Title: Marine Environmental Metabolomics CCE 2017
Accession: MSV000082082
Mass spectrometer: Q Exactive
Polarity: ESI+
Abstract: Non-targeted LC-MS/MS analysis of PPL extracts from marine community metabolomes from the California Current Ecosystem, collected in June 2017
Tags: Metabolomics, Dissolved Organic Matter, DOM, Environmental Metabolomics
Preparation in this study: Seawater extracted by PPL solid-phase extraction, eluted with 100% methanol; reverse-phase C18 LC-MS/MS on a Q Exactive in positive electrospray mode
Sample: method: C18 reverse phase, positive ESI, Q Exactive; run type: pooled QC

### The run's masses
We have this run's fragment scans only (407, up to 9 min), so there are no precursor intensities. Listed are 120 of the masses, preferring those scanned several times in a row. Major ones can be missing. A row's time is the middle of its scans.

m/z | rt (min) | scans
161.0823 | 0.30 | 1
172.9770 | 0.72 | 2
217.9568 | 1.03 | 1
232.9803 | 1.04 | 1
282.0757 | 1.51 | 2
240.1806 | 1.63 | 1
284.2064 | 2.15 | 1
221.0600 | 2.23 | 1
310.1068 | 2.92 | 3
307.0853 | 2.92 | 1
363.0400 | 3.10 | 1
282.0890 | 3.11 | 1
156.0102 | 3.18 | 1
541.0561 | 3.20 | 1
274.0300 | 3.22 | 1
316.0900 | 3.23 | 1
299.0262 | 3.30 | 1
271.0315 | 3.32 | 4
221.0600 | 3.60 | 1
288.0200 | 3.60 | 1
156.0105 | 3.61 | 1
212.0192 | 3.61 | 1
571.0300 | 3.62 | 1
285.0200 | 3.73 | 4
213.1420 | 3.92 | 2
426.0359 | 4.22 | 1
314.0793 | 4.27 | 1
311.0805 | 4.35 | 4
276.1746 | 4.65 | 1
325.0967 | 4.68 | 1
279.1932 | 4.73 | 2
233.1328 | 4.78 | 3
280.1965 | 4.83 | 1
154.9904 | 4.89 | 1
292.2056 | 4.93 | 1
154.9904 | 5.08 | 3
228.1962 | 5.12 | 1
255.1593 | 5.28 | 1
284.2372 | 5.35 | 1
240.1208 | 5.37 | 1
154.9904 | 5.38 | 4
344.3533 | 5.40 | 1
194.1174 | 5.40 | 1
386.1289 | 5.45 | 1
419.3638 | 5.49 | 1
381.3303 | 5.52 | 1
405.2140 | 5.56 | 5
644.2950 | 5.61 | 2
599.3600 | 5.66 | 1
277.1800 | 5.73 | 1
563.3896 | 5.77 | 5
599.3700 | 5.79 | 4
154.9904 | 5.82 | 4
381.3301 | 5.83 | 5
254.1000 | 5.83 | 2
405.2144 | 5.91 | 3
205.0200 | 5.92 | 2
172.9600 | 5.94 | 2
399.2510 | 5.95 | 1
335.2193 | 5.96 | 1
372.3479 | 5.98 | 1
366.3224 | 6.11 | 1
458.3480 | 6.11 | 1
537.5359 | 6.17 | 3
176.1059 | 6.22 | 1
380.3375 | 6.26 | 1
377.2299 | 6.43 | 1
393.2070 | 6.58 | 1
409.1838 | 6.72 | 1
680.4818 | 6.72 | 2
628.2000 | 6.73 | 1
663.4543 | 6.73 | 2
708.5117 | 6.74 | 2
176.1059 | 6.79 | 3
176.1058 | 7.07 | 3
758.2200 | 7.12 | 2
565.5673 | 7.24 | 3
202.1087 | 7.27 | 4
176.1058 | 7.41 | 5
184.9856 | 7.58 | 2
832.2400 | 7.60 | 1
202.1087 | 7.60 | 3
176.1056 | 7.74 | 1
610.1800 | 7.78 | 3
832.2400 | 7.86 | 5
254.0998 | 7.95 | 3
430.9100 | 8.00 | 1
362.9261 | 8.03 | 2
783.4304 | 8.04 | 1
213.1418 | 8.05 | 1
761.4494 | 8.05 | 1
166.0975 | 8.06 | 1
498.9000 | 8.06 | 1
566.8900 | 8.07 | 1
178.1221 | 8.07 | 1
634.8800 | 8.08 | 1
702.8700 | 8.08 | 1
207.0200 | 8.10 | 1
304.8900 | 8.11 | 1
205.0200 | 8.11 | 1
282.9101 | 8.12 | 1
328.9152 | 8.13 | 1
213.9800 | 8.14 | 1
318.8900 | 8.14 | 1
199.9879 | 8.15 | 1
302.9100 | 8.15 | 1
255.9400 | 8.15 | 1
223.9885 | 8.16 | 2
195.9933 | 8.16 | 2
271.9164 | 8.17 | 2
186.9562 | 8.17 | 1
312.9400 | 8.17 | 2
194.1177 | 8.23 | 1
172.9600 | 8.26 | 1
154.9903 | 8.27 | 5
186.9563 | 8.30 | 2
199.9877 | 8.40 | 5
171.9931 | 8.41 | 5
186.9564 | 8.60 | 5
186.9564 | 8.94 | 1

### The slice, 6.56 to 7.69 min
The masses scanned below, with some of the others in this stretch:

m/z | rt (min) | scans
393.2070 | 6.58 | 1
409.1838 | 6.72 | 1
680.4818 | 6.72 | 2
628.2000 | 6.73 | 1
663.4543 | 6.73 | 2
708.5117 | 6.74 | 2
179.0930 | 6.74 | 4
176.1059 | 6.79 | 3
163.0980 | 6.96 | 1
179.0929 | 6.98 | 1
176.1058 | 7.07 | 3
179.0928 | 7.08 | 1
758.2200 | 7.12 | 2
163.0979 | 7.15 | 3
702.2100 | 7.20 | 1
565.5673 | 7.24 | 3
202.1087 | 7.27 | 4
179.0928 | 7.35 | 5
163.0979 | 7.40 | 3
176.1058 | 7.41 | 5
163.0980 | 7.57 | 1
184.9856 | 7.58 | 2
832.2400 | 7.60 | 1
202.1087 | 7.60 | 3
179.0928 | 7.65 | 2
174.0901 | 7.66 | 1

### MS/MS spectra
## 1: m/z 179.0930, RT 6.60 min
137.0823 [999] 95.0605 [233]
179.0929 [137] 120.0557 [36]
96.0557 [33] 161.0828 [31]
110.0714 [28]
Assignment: Composition C8H11N4O+; not identified further. Estimated probability 1.00.
Peak formulas, by exact mass: m/z 95.0605 C5H7N2+ loss of C3H4N2O; m/z 137.0823 C6H9N4+ loss of C2H2O; m/z 179.0929 C8H11N4O+ precursor

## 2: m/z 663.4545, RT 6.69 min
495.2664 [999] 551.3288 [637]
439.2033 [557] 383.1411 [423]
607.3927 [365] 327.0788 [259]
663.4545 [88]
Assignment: [M+H]+, C42H63O4P, c1(C(C)(C)C)ccc(OP(=O)(Oc2ccc(C(C)(C)C)cc2C(C)(C)C)Oc2ccc(C(C)(C)C)cc2C(C)(C)C)c(C(C)(C)C)c1, Tris(2,4-di-tert-butylphenyl)phosphate [level 2].
Peak formulas, by exact mass: m/z 383.1411 C22H24O4P+; m/z 439.2033 C26H32O4P+; m/z 495.2664 C30H40O4P+ loss of C12H24; m/z 551.3288 C34H48O4P+ loss of C8H16; m/z 607.3927 C38H56O4P+ loss of C4H8; m/z 663.4545 C42H64O4P+ precursor

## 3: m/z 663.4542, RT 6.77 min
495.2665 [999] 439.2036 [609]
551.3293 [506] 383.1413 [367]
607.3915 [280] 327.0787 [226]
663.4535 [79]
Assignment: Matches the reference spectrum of Tris(2,4-di-tert-butylphenyl)phosphate. Formula C42H63O4P, ion [M+H]+, structure CC(C)(C)c1ccc(OP(=O)(Oc2ccc(C(C)(C)C)cc2C(C)(C)C)Oc2ccc(C(C)(C)C)cc2C(C)(C)C)c(C(C)(C)C)c1.
Peak formulas, by exact mass: m/z 383.1413 C22H24O4P+; m/z 439.2036 C26H32O4P+; m/z 495.2665 C30H40O4P+ loss of C12H24; m/z 551.3293 C34H48O4P+ loss of C8H16; m/z 607.3915 C38H56O4P+ loss of C4H8; m/z 663.4535 C42H64O4P+ precursor

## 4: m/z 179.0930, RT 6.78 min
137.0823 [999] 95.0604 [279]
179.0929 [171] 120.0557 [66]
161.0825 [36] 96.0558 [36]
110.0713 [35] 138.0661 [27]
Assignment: Composition C8H11N4O+; not identified further. Estimated probability 1.00.
Peak formulas, by exact mass: m/z 95.0604 C5H7N2+ loss of C3H4N2O; m/z 120.0557 C6H6N3+ loss of C2H5NO; m/z 137.0823 C6H9N4+ loss of C2H2O; m/z 179.0929 C8H11N4O+ precursor

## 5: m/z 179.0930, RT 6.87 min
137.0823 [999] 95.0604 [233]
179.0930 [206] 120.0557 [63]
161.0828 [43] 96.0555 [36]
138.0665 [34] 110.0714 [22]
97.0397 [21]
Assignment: Composition C8H11N4O+; not identified further. Estimated probability 1.00.
Peak formulas, by exact mass: m/z 95.0604 C5H7N2+ loss of C3H4N2O; m/z 120.0557 C6H6N3+ loss of C2H5NO; m/z 137.0823 C6H9N4+ loss of C2H2O; m/z 161.0828 C8H9N4+ loss of H2O; m/z 179.0930 C8H11N4O+ precursor

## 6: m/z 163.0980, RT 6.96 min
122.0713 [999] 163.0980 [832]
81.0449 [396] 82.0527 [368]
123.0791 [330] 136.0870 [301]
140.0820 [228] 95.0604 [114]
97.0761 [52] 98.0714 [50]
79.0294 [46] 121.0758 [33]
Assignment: Composition C8H11N4+; not identified further. Estimated probability 1.00.
Peak formulas, by exact mass: m/z 79.0294 C4H3N2+ loss of C4H8N2; m/z 81.0449 C4H5N2+ loss of C4H6N2; m/z 95.0604 C5H7N2+ loss of C3H4N2; m/z 97.0761 C5H9N2+ loss of C3H2N2; m/z 98.0714 C4H8N3+ loss of C4H3N; m/z 122.0713 C6H8N3+ loss of C2H3N; m/z 123.0791 C6H9N3+•; m/z 136.0870 C7H10N3+ loss of HCN; m/z 163.0980 C8H11N4+ precursor

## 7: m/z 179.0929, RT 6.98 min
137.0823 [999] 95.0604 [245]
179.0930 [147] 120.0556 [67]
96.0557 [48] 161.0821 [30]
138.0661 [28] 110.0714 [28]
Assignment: Composition C8H11N4O+; not identified further. Estimated probability 1.00.
Peak formulas, by exact mass: m/z 95.0604 C5H7N2+ loss of C3H4N2O; m/z 96.0557 C4H6N3+ loss of C4H5NO; m/z 120.0556 C6H6N3+ loss of C2H5NO; m/z 137.0823 C6H9N4+ loss of C2H2O; m/z 179.0930 C8H11N4O+ precursor

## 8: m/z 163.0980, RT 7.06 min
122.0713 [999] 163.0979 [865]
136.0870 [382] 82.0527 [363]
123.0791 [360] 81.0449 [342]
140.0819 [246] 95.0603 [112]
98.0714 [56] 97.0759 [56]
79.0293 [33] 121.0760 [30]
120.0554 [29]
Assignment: Composition C8H11N4+; not identified further. Estimated probability 1.00.
Peak formulas, by exact mass: m/z 81.0449 C4H5N2+ loss of C4H6N2; m/z 95.0603 C5H7N2+ loss of C3H4N2; m/z 97.0759 C5H9N2+ loss of C3H2N2; m/z 98.0714 C4H8N3+ loss of C4H3N; m/z 122.0713 C6H8N3+ loss of C2H3N; m/z 123.0791 C6H9N3+•; m/z 136.0870 C7H10N3+ loss of HCN; m/z 163.0979 C8H11N4+ precursor

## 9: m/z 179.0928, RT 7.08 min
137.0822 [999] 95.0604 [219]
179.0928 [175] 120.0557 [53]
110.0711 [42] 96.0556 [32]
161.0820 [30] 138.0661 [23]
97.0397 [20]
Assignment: Composition C8H11N4O+; not identified further. Estimated probability 1.00.
Peak formulas, by exact mass: m/z 95.0604 C5H7N2+ loss of C3H4N2O; m/z 110.0711 C5H8N3+ loss of C3H3NO; m/z 120.0557 C6H6N3+ loss of C2H5NO; m/z 137.0822 C6H9N4+ loss of C2H2O; m/z 179.0928 C8H11N4O+ precursor

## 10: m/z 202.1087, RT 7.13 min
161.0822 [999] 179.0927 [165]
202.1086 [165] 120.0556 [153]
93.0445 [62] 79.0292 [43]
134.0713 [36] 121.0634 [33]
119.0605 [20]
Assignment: Composition C10H12N5+; not identified further. Estimated probability 1.00.
Peak formulas, by exact mass: m/z 79.0292 C4H3N2+ loss of C6H9N3; m/z 93.0445 C5H5N2+ loss of C5H7N3; m/z 120.0556 C6H6N3+ loss of C4H6N2; m/z 161.0822 C8H9N4+ loss of C2H3N; m/z 202.1086 C10H12N5+ precursor

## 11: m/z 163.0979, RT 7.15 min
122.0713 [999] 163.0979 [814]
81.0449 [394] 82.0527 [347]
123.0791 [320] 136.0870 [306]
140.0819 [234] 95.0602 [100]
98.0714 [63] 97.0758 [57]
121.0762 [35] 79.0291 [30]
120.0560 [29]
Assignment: Composition C8H11N4+; not identified further. Estimated probability 1.00.
Peak formulas, by exact mass: m/z 81.0449 C4H5N2+ loss of C4H6N2; m/z 95.0602 C5H7N2+ loss of C3H4N2; m/z 97.0758 C5H9N2+ loss of C3H2N2; m/z 98.0714 C4H8N3+ loss of C4H3N; m/z 122.0713 C6H8N3+ loss of C2H3N; m/z 123.0791 C6H9N3+•; m/z 136.0870 C7H10N3+ loss of HCN; m/z 163.0979 C8H11N4+ precursor

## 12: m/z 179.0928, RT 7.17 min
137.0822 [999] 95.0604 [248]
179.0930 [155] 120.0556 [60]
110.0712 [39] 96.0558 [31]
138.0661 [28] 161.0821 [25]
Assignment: Composition C8H11N4O+; not identified further. Estimated probability 1.00.
Peak formulas, by exact mass: m/z 95.0604 C5H7N2+ loss of C3H4N2O; m/z 120.0556 C6H6N3+ loss of C2H5NO; m/z 137.0822 C6H9N4+ loss of C2H2O; m/z 179.0930 C8H11N4O+ precursor

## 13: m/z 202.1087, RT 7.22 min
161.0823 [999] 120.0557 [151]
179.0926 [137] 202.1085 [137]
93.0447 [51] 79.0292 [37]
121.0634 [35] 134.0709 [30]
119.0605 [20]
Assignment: Composition C10H12N5+; not identified further. Estimated probability 1.00.
Peak formulas, by exact mass: m/z 93.0447 C5H5N2+ loss of C5H7N3; m/z 120.0557 C6H6N3+ loss of C4H6N2; m/z 161.0823 C8H9N4+ loss of C2H3N; m/z 202.1085 C10H12N5+ precursor

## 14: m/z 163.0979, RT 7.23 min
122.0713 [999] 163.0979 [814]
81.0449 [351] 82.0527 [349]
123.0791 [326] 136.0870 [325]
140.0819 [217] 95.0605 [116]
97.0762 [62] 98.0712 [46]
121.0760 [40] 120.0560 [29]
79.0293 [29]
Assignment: Composition C8H11N4+; not identified further. Estimated probability 1.00.
Peak formulas, by exact mass: m/z 81.0449 C4H5N2+ loss of C4H6N2; m/z 95.0605 C5H7N2+ loss of C3H4N2; m/z 97.0762 C5H9N2+ loss of C3H2N2; m/z 98.0712 C4H8N3+ loss of C4H3N; m/z 121.0760 C7H9N2+ loss of CH2N2; m/z 122.0713 C6H8N3+ loss of C2H3N; m/z 123.0791 C6H9N3+•; m/z 136.0870 C7H10N3+ loss of HCN; m/z 163.0979 C8H11N4+ precursor

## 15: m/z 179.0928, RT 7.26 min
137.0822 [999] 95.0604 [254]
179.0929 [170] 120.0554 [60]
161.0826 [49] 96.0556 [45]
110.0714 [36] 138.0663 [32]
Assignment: Composition C8H11N4O+; not identified further. Estimated probability 1.00.
Peak formulas, by exact mass: m/z 95.0604 C5H7N2+ loss of C3H4N2O; m/z 96.0556 C4H6N3+ loss of C4H5NO; m/z 120.0554 C6H6N3+ loss of C2H5NO; m/z 137.0822 C6H9N4+ loss of C2H2O; m/z 161.0826 C8H9N4+ loss of H2O; m/z 179.0929 C8H11N4O+ precursor

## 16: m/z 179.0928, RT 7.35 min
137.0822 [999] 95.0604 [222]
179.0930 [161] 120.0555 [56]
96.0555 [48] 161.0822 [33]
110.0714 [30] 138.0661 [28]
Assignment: Composition C8H11N4O+; not identified further. Estimated probability 1.00.
Peak formulas, by exact mass: m/z 95.0604 C5H7N2+ loss of C3H4N2O; m/z 96.0555 C4H6N3+ loss of C4H5NO; m/z 120.0555 C6H6N3+ loss of C2H5NO; m/z 137.0822 C6H9N4+ loss of C2H2O; m/z 179.0930 C8H11N4O+ precursor

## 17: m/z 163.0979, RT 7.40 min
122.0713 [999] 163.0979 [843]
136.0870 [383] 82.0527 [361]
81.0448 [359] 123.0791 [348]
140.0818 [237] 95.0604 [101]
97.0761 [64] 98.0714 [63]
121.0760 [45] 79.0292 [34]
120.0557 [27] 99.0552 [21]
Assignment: Composition C8H11N4+; not identified further. Estimated probability 1.00.
Peak formulas, by exact mass: m/z 81.0448 C4H5N2+ loss of C4H6N2; m/z 95.0604 C5H7N2+ loss of C3H4N2; m/z 97.0761 C5H9N2+ loss of C3H2N2; m/z 98.0714 C4H8N3+ loss of C4H3N; m/z 121.0760 C7H9N2+ loss of CH2N2; m/z 122.0713 C6H8N3+ loss of C2H3N; m/z 123.0791 C6H9N3+•; m/z 136.0870 C7H10N3+ loss of HCN; m/z 163.0979 C8H11N4+ precursor

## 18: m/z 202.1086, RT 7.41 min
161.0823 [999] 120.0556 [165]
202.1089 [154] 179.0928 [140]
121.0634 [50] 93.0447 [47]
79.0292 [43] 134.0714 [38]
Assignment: Composition C10H12N5+; not identified further. Estimated probability 1.00.
Peak formulas, by exact mass: m/z 79.0292 C4H3N2+ loss of C6H9N3; m/z 93.0447 C5H5N2+ loss of C5H7N3; m/z 120.0556 C6H6N3+ loss of C4H6N2; m/z 161.0823 C8H9N4+ loss of C2H3N; m/z 202.1089 C10H12N5+ precursor

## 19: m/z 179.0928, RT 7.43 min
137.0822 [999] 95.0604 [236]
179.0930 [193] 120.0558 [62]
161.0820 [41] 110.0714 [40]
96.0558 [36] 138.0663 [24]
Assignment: Composition C8H11N4O+; not identified further. Estimated probability 1.00.
Peak formulas, by exact mass: m/z 95.0604 C5H7N2+ loss of C3H4N2O; m/z 110.0714 C5H8N3+ loss of C3H3NO; m/z 120.0558 C6H6N3+ loss of C2H5NO; m/z 137.0822 C6H9N4+ loss of C2H2O; m/z 161.0820 C8H9N4+ loss of H2O; m/z 179.0930 C8H11N4O+ precursor

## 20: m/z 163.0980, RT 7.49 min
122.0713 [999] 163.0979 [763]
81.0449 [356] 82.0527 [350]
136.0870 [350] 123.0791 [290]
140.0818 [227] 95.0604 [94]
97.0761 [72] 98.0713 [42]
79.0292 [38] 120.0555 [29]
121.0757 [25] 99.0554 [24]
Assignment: Composition C8H11N4+; not identified further. Estimated probability 1.00.
Peak formulas, by exact mass: m/z 81.0449 C4H5N2+ loss of C4H6N2; m/z 95.0604 C5H7N2+ loss of C3H4N2; m/z 97.0761 C5H9N2+ loss of C3H2N2; m/z 98.0713 C4H8N3+ loss of C4H3N; m/z 122.0713 C6H8N3+ loss of C2H3N; m/z 123.0791 C6H9N3+•; m/z 136.0870 C7H10N3+ loss of HCN; m/z 163.0979 C8H11N4+ precursor

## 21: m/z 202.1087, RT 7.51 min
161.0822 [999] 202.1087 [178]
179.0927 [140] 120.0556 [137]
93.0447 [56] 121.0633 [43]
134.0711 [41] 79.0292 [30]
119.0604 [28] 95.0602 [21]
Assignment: Composition C10H12N5+; not identified further. Estimated probability 1.00.
Peak formulas, by exact mass: m/z 93.0447 C5H5N2+ loss of C5H7N3; m/z 120.0556 C6H6N3+ loss of C4H6N2; m/z 134.0711 C7H8N3+ loss of C3H4N2; m/z 161.0822 C8H9N4+ loss of C2H3N; m/z 202.1087 C10H12N5+ precursor

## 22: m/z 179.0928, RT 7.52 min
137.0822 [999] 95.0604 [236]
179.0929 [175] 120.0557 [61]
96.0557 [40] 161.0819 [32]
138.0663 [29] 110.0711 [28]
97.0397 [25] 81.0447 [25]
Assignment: Composition C8H11N4O+; not identified further. Estimated probability 1.00.
Peak formulas, by exact mass: m/z 95.0604 C5H7N2+ loss of C3H4N2O; m/z 96.0557 C4H6N3+ loss of C4H5NO; m/z 120.0557 C6H6N3+ loss of C2H5NO; m/z 137.0822 C6H9N4+ loss of C2H2O; m/z 179.0929 C8H11N4O+ precursor

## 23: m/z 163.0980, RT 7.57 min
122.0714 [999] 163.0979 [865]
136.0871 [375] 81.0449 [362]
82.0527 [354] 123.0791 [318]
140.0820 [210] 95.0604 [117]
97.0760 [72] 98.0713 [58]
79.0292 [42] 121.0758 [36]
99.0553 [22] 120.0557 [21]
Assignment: Composition C8H11N4+; not identified further. Estimated probability 1.00.
Peak formulas, by exact mass: m/z 79.0292 C4H3N2+ loss of C4H8N2; m/z 81.0449 C4H5N2+ loss of C4H6N2; m/z 95.0604 C5H7N2+ loss of C3H4N2; m/z 97.0760 C5H9N2+ loss of C3H2N2; m/z 98.0713 C4H8N3+ loss of C4H3N; m/z 122.0714 C6H8N3+ loss of C2H3N; m/z 123.0791 C6H9N3+•; m/z 136.0871 C7H10N3+ loss of HCN; m/z 163.0979 C8H11N4+ precursor

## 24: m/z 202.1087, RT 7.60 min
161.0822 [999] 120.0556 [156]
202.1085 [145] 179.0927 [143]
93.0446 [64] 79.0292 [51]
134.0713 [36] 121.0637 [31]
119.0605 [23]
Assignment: Composition C10H12N5+; not identified further. Estimated probability 1.00.
Peak formulas, by exact mass: m/z 79.0292 C4H3N2+ loss of C6H9N3; m/z 93.0446 C5H5N2+ loss of C5H7N3; m/z 120.0556 C6H6N3+ loss of C4H6N2; m/z 161.0822 C8H9N4+ loss of C2H3N; m/z 202.1085 C10H12N5+ precursor

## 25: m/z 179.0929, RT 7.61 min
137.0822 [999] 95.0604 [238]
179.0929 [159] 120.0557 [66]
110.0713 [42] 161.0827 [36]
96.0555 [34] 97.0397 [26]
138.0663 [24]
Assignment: Composition C8H11N4O+; not identified further. Estimated probability 1.00.
Peak formulas, by exact mass: m/z 95.0604 C5H7N2+ loss of C3H4N2O; m/z 110.0713 C5H8N3+ loss of C3H3NO; m/z 120.0557 C6H6N3+ loss of C2H5NO; m/z 137.0822 C6H9N4+ loss of C2H2O; m/z 179.0929 C8H11N4O+ precursor

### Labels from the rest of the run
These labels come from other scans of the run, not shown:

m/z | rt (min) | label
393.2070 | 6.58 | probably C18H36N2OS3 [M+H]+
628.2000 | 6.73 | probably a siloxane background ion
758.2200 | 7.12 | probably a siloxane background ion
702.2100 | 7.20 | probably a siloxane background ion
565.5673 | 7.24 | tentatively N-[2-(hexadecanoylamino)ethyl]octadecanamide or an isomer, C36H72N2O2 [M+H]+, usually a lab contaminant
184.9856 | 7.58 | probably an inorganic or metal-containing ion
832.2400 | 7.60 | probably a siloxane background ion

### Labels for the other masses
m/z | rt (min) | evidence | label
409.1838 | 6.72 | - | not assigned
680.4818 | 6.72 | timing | probably [M+NH4]+ of the molecule that gives 663.4543 (putatively Tris(2,4-di-tert-butylphenyl)phosphate), usually a lab contaminant
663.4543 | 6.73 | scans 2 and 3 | putatively Tris(2,4-di-tert-butylphenyl)phosphate, C42H63O4P [M+H]+, usually a lab contaminant
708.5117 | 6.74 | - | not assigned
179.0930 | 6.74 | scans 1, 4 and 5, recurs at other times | C8H11N4O+ (perhaps background, or a peak's tail)
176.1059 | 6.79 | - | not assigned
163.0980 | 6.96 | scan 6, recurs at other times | C8H11N4+ (perhaps background, or a peak's tail)
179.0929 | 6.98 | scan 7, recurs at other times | C8H11N4O+ (perhaps background, or a peak's tail)
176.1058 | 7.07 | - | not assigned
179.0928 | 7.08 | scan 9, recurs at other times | C8H11N4O+ (perhaps background, or a peak's tail)
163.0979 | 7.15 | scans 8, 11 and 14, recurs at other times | C8H11N4+ (perhaps background, or a peak's tail)
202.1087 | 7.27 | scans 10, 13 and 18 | C10H12N5+
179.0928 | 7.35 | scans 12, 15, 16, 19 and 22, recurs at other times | C8H11N4O+ (perhaps background, or a peak's tail)
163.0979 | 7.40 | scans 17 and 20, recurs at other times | C8H11N4+ (perhaps background, or a peak's tail)
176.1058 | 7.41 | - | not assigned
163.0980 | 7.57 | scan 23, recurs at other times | C8H11N4+ (perhaps background, or a peak's tail)
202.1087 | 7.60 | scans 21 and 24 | C10H12N5+
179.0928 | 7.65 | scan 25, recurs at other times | C8H11N4O+ (perhaps background, or a peak's tail)
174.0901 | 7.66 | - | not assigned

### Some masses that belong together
- At 6.73 min, 2 masses probably come from one molecule, putatively Tris(2,4-di-tert-butylphenyl)phosphate (C42H63O4P), usually a lab contaminant: 663.4543 [M+H]+ and 680.4818 [M+NH4]+.